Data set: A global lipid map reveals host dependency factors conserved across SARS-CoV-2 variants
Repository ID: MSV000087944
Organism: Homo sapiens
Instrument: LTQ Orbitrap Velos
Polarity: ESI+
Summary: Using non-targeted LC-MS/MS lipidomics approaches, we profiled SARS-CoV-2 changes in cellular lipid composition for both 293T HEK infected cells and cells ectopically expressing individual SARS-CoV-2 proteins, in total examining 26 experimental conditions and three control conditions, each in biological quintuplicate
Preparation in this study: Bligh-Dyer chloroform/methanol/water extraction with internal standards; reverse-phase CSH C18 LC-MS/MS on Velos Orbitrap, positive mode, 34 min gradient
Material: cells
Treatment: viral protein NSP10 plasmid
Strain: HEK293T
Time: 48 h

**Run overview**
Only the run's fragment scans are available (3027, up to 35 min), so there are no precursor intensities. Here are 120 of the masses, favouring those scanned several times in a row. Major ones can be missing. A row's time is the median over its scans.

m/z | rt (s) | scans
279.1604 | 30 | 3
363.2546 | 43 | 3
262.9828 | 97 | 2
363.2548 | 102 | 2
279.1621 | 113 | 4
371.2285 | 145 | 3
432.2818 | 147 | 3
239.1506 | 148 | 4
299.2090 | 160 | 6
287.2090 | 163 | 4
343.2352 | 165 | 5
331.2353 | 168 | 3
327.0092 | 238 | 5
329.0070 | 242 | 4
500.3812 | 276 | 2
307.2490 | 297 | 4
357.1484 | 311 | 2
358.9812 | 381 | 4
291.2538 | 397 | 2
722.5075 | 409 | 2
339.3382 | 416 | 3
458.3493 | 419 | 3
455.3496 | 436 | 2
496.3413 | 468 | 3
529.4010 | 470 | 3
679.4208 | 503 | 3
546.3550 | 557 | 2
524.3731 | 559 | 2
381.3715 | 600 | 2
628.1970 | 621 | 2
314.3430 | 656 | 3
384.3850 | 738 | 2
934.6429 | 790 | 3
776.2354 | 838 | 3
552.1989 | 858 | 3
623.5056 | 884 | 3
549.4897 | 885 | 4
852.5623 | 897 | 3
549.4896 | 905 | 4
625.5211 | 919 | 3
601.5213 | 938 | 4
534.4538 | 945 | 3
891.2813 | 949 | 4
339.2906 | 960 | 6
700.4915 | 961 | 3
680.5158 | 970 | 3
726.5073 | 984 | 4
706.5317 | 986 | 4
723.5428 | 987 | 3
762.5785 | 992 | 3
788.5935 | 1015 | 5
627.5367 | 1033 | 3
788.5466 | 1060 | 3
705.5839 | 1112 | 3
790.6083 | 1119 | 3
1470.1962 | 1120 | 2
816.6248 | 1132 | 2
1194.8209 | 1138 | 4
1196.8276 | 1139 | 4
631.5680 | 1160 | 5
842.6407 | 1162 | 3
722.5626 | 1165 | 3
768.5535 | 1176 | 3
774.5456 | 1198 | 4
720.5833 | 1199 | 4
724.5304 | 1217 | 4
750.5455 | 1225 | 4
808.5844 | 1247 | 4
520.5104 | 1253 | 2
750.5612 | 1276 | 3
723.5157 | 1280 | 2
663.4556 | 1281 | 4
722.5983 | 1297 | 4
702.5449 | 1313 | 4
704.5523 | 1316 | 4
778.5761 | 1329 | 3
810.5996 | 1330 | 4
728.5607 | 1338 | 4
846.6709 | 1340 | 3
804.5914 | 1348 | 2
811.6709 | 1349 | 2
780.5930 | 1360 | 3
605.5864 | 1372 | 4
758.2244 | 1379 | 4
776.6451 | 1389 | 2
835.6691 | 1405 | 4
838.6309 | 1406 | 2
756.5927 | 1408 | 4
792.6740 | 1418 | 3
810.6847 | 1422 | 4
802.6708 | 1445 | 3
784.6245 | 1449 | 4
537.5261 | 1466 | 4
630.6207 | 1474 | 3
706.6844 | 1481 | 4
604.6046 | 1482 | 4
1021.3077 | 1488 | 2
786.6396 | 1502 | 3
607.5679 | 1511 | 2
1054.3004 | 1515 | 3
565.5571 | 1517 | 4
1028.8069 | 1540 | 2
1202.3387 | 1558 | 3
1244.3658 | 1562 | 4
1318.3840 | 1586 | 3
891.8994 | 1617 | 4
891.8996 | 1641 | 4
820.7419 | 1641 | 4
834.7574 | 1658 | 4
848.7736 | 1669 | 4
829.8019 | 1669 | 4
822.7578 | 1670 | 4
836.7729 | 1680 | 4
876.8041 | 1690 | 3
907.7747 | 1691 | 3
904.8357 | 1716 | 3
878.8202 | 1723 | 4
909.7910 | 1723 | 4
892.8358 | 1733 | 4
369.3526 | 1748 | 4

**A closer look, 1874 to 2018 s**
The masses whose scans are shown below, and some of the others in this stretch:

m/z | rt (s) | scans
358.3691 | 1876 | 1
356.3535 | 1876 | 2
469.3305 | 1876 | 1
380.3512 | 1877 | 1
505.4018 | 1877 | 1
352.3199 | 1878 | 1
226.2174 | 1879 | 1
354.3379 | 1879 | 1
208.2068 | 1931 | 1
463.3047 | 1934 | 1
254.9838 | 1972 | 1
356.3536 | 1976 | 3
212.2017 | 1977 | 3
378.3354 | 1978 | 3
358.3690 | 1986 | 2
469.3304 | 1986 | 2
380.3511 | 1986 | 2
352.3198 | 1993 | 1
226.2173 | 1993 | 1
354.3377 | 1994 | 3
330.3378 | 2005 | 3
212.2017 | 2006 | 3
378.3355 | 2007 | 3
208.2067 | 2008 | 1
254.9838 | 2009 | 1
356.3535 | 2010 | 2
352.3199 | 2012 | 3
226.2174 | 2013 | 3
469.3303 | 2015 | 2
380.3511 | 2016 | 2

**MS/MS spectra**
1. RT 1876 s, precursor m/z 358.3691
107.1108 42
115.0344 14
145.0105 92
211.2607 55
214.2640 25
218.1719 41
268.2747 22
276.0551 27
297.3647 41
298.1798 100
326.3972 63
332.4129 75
Tentative composition C22H48NO2+.

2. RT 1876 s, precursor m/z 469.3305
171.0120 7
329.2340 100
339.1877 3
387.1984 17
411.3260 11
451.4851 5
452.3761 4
Tentative composition C28H46NaO4+. This scan alone may not settle the call. Some main peaks are unassigned, so the spectrum may be mixed.

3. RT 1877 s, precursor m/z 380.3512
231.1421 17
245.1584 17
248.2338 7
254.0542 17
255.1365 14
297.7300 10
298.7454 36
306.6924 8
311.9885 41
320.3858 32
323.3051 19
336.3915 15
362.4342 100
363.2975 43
Tentative composition C22H47NNaO2+. This ion alone may not settle the call. Some main peaks are unassigned, so the spectrum may be mixed.

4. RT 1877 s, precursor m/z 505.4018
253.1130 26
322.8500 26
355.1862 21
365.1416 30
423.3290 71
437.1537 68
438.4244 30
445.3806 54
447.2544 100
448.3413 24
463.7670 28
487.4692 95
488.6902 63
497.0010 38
Tentative composition C30H53N2O4+. This scan alone may not settle the call. Some main peaks are unassigned, so the spectrum may be mixed.

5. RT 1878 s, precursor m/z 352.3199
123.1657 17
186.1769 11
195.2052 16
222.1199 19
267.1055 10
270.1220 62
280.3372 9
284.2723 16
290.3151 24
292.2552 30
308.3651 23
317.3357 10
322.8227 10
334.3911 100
Tentative composition C20H43NNaO2+. This ion alone may not settle the call. Some main peaks are unassigned, so the spectrum may be mixed.

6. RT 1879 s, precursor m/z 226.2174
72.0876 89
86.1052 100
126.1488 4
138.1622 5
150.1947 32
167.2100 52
Tentative composition C14H28NO+. This scan alone may not settle the call. Some main peaks are unassigned, so the spectrum may be mixed.

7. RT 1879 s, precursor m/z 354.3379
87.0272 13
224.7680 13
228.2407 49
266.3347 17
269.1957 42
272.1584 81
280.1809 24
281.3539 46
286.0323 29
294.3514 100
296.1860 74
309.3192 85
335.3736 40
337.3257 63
Tentative composition C22H44NO2+. This scan alone may not settle the call. Some main peaks are unassigned, so the spectrum may be mixed.

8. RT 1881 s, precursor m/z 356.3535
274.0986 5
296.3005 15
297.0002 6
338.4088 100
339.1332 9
Composition C22H46NO2+; not identified further. Some main peaks are unassigned, so the spectrum may be mixed.

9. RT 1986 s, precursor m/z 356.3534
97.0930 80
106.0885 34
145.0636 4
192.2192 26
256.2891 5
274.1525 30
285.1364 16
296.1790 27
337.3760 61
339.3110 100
Tentative composition C22H46NO2+.

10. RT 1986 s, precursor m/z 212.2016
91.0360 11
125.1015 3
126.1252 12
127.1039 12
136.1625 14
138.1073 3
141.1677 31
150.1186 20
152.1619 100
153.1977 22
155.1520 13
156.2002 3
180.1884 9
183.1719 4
Tentative composition C13H26NO+. Some main peaks are unassigned, so the spectrum may be mixed.

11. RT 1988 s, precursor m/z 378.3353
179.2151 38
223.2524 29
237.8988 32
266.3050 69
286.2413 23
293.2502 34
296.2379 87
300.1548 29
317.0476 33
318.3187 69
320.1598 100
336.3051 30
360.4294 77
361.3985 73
Tentative composition C22H45NNaO2+. This ion alone may not settle the call. Some main peaks are unassigned, so the spectrum may be mixed.

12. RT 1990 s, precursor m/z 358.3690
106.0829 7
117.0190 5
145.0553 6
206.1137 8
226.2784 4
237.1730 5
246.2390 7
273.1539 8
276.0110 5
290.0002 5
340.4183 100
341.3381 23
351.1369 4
Tentative composition C22H48NO2+.

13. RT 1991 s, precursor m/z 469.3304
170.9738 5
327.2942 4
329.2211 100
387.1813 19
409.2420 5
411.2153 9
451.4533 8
Tentative composition C28H46NaO4+. This scan alone may not settle the call. Some main peaks are unassigned, so the spectrum may be mixed.

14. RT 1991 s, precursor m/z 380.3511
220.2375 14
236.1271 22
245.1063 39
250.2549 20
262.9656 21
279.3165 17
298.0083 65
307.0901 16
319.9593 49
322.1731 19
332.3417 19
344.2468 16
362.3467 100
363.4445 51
Tentative composition C22H47NNaO2+. This ion alone may not settle the call. Some main peaks are unassigned, so the spectrum may be mixed.

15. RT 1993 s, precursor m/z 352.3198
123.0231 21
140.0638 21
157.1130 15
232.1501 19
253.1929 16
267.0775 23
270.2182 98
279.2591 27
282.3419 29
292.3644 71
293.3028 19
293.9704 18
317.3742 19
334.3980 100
Tentative composition C20H43NNaO2+. This ion alone may not settle the call. Some main peaks are unassigned, so the spectrum may be mixed.

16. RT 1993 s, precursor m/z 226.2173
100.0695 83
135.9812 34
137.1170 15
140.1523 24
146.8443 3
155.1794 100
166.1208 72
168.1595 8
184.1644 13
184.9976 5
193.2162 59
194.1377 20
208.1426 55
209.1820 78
Tentative composition C14H28NO+. Some main peaks are unassigned, so the spectrum may be mixed.

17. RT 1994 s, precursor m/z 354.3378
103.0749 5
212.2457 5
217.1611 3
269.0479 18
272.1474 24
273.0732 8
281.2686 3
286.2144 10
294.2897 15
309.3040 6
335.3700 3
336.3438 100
Tentative composition C22H44NO2+. Some main peaks are unassigned, so the spectrum may be mixed.

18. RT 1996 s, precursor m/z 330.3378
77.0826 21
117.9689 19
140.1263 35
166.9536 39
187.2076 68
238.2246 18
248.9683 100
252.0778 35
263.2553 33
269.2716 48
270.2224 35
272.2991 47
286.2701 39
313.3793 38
Tentative composition C20H44NO2+. Some main peaks are unassigned, so the spectrum may be mixed.

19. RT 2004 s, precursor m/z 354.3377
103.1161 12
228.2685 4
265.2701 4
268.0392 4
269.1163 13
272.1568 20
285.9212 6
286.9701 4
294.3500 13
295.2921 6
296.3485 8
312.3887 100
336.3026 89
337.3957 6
Tentative composition C22H44NO2+. Some main peaks are unassigned, so the spectrum may be mixed.

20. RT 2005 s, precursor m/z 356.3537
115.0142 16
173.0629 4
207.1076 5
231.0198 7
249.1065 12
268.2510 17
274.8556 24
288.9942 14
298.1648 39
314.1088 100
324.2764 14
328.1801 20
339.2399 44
Composition C22H46NO2+; not identified further. Some main peaks are unassigned, so the spectrum may be mixed.

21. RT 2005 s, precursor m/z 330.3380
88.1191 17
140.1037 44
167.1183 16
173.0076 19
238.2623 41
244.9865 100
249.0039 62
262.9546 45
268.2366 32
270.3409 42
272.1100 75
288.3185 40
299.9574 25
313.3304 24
Tentative composition C20H44NO2+. Some main peaks are unassigned, so the spectrum may be mixed.

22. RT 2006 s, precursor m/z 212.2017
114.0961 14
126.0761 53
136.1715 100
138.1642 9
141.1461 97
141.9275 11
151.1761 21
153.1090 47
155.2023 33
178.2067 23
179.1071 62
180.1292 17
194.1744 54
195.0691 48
Tentative composition C13H26NO+. Some main peaks are unassigned, so the spectrum may be mixed.

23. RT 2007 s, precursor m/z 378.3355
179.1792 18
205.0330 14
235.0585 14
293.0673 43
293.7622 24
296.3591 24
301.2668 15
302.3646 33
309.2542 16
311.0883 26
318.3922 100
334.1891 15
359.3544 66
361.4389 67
Tentative composition C22H45NNaO2+. This ion alone may not settle the call. Some main peaks are unassigned, so the spectrum may be mixed.

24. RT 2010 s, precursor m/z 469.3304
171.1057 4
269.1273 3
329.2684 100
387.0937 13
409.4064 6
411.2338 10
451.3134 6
Tentative composition C28H46NaO4+. This scan alone may not settle the call.

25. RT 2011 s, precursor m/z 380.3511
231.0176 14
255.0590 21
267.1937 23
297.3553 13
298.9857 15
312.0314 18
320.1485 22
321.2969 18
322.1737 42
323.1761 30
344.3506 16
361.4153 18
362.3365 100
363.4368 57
Tentative composition C22H47NNaO2+. This ion alone may not settle the call.

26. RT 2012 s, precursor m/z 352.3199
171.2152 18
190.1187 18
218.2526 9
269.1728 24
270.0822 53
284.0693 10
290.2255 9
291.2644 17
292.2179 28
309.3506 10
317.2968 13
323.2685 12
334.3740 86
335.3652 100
Composition C20H43NNaO2+; not identified further. This ion alone may not settle the call. Some main peaks are unassigned, so the spectrum may be mixed.

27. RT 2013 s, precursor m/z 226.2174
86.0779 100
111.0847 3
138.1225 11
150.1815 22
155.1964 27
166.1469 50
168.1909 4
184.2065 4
Tentative composition C14H28NO+. This scan alone may not settle the call. Some main peaks are unassigned, so the spectrum may be mixed.

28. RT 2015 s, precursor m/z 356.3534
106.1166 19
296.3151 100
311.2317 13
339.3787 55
Composition C22H46NO2+; not identified further. Some main peaks are unassigned, so the spectrum may be mixed.

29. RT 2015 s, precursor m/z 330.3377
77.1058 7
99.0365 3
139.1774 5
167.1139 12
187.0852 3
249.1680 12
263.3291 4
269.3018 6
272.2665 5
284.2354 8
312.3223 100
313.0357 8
Tentative composition C20H44NO2+.

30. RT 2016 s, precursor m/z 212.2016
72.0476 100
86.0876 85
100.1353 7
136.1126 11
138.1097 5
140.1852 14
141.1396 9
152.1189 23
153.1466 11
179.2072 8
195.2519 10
Tentative composition C13H26NO+. Some main peaks are unassigned, so the spectrum may be mixed.

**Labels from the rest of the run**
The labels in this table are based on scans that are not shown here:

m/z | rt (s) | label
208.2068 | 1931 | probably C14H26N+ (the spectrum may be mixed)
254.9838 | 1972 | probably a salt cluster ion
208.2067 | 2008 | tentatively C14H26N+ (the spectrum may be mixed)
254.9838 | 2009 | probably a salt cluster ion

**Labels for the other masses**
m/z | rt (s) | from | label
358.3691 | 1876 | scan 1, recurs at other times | tentatively C22H48NO2+ (perhaps background, or a peak's tail)
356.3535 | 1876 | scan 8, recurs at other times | probably C22H46NO2+ (the spectrum may be mixed) (perhaps background, or a peak's tail)
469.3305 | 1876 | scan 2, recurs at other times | tentatively C28H46NaO4+ (the spectrum may be mixed) (perhaps background, or a peak's tail)
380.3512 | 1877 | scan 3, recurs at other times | tentatively C22H47NNaO2+ (the spectrum may be mixed) (perhaps background, or a peak's tail)
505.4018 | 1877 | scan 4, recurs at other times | tentatively C30H53N2O4+ (the spectrum may be mixed) (perhaps background, or a peak's tail)
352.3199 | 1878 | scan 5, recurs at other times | tentatively C20H43NNaO2+ (the spectrum may be mixed) (perhaps background, or a peak's tail)
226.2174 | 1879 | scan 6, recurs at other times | tentatively C14H28NO+ (the spectrum may be mixed) (perhaps background, or a peak's tail)
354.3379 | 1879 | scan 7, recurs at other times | tentatively C22H44NO2+ (the spectrum may be mixed) (perhaps background, or a peak's tail)
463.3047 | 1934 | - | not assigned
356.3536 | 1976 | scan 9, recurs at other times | tentatively C22H46NO2+ (perhaps background, or a peak's tail)
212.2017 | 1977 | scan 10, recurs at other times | tentatively C13H26NO+ (the spectrum may be mixed) (perhaps background, or a peak's tail)
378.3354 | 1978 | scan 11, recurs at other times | tentatively C22H45NNaO2+ (the spectrum may be mixed) (perhaps background, or a peak's tail)
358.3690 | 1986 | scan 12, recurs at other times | tentatively C22H48NO2+ (perhaps background, or a peak's tail)
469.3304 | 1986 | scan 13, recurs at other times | tentatively C28H46NaO4+ (the spectrum may be mixed) (perhaps background, or a peak's tail)
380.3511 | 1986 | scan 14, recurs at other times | tentatively C22H47NNaO2+ (the spectrum may be mixed) (perhaps background, or a peak's tail)
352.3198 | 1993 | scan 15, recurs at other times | tentatively C20H43NNaO2+ (the spectrum may be mixed) (perhaps background, or a peak's tail)
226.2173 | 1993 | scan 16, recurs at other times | tentatively C14H28NO+ (the spectrum may be mixed) (perhaps background, or a peak's tail)
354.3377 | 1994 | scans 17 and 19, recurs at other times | tentatively C22H44NO2+ (the spectrum may be mixed) (perhaps background, or a peak's tail)
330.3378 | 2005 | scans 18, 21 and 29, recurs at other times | tentatively C20H44NO2+ (the spectrum may be mixed) (perhaps background, or a peak's tail)
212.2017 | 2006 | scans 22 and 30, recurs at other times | tentatively C13H26NO+ (the spectrum may be mixed) (perhaps background, or a peak's tail)
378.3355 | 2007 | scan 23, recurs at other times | tentatively C22H45NNaO2+ (the spectrum may be mixed) (perhaps background, or a peak's tail)
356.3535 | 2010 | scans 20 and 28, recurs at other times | probably C22H46NO2+ (the spectrum may be mixed) (perhaps background, or a peak's tail)
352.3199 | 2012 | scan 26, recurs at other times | probably C20H43NNaO2+ (the spectrum may be mixed) (perhaps background, or a peak's tail)
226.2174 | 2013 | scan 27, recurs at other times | tentatively C14H28NO+ (the spectrum may be mixed) (perhaps background, or a peak's tail)
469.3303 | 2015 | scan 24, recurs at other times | tentatively C28H46NaO4+ (perhaps background, or a peak's tail)
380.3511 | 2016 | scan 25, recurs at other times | tentatively C22H47NNaO2+ (perhaps background, or a peak's tail)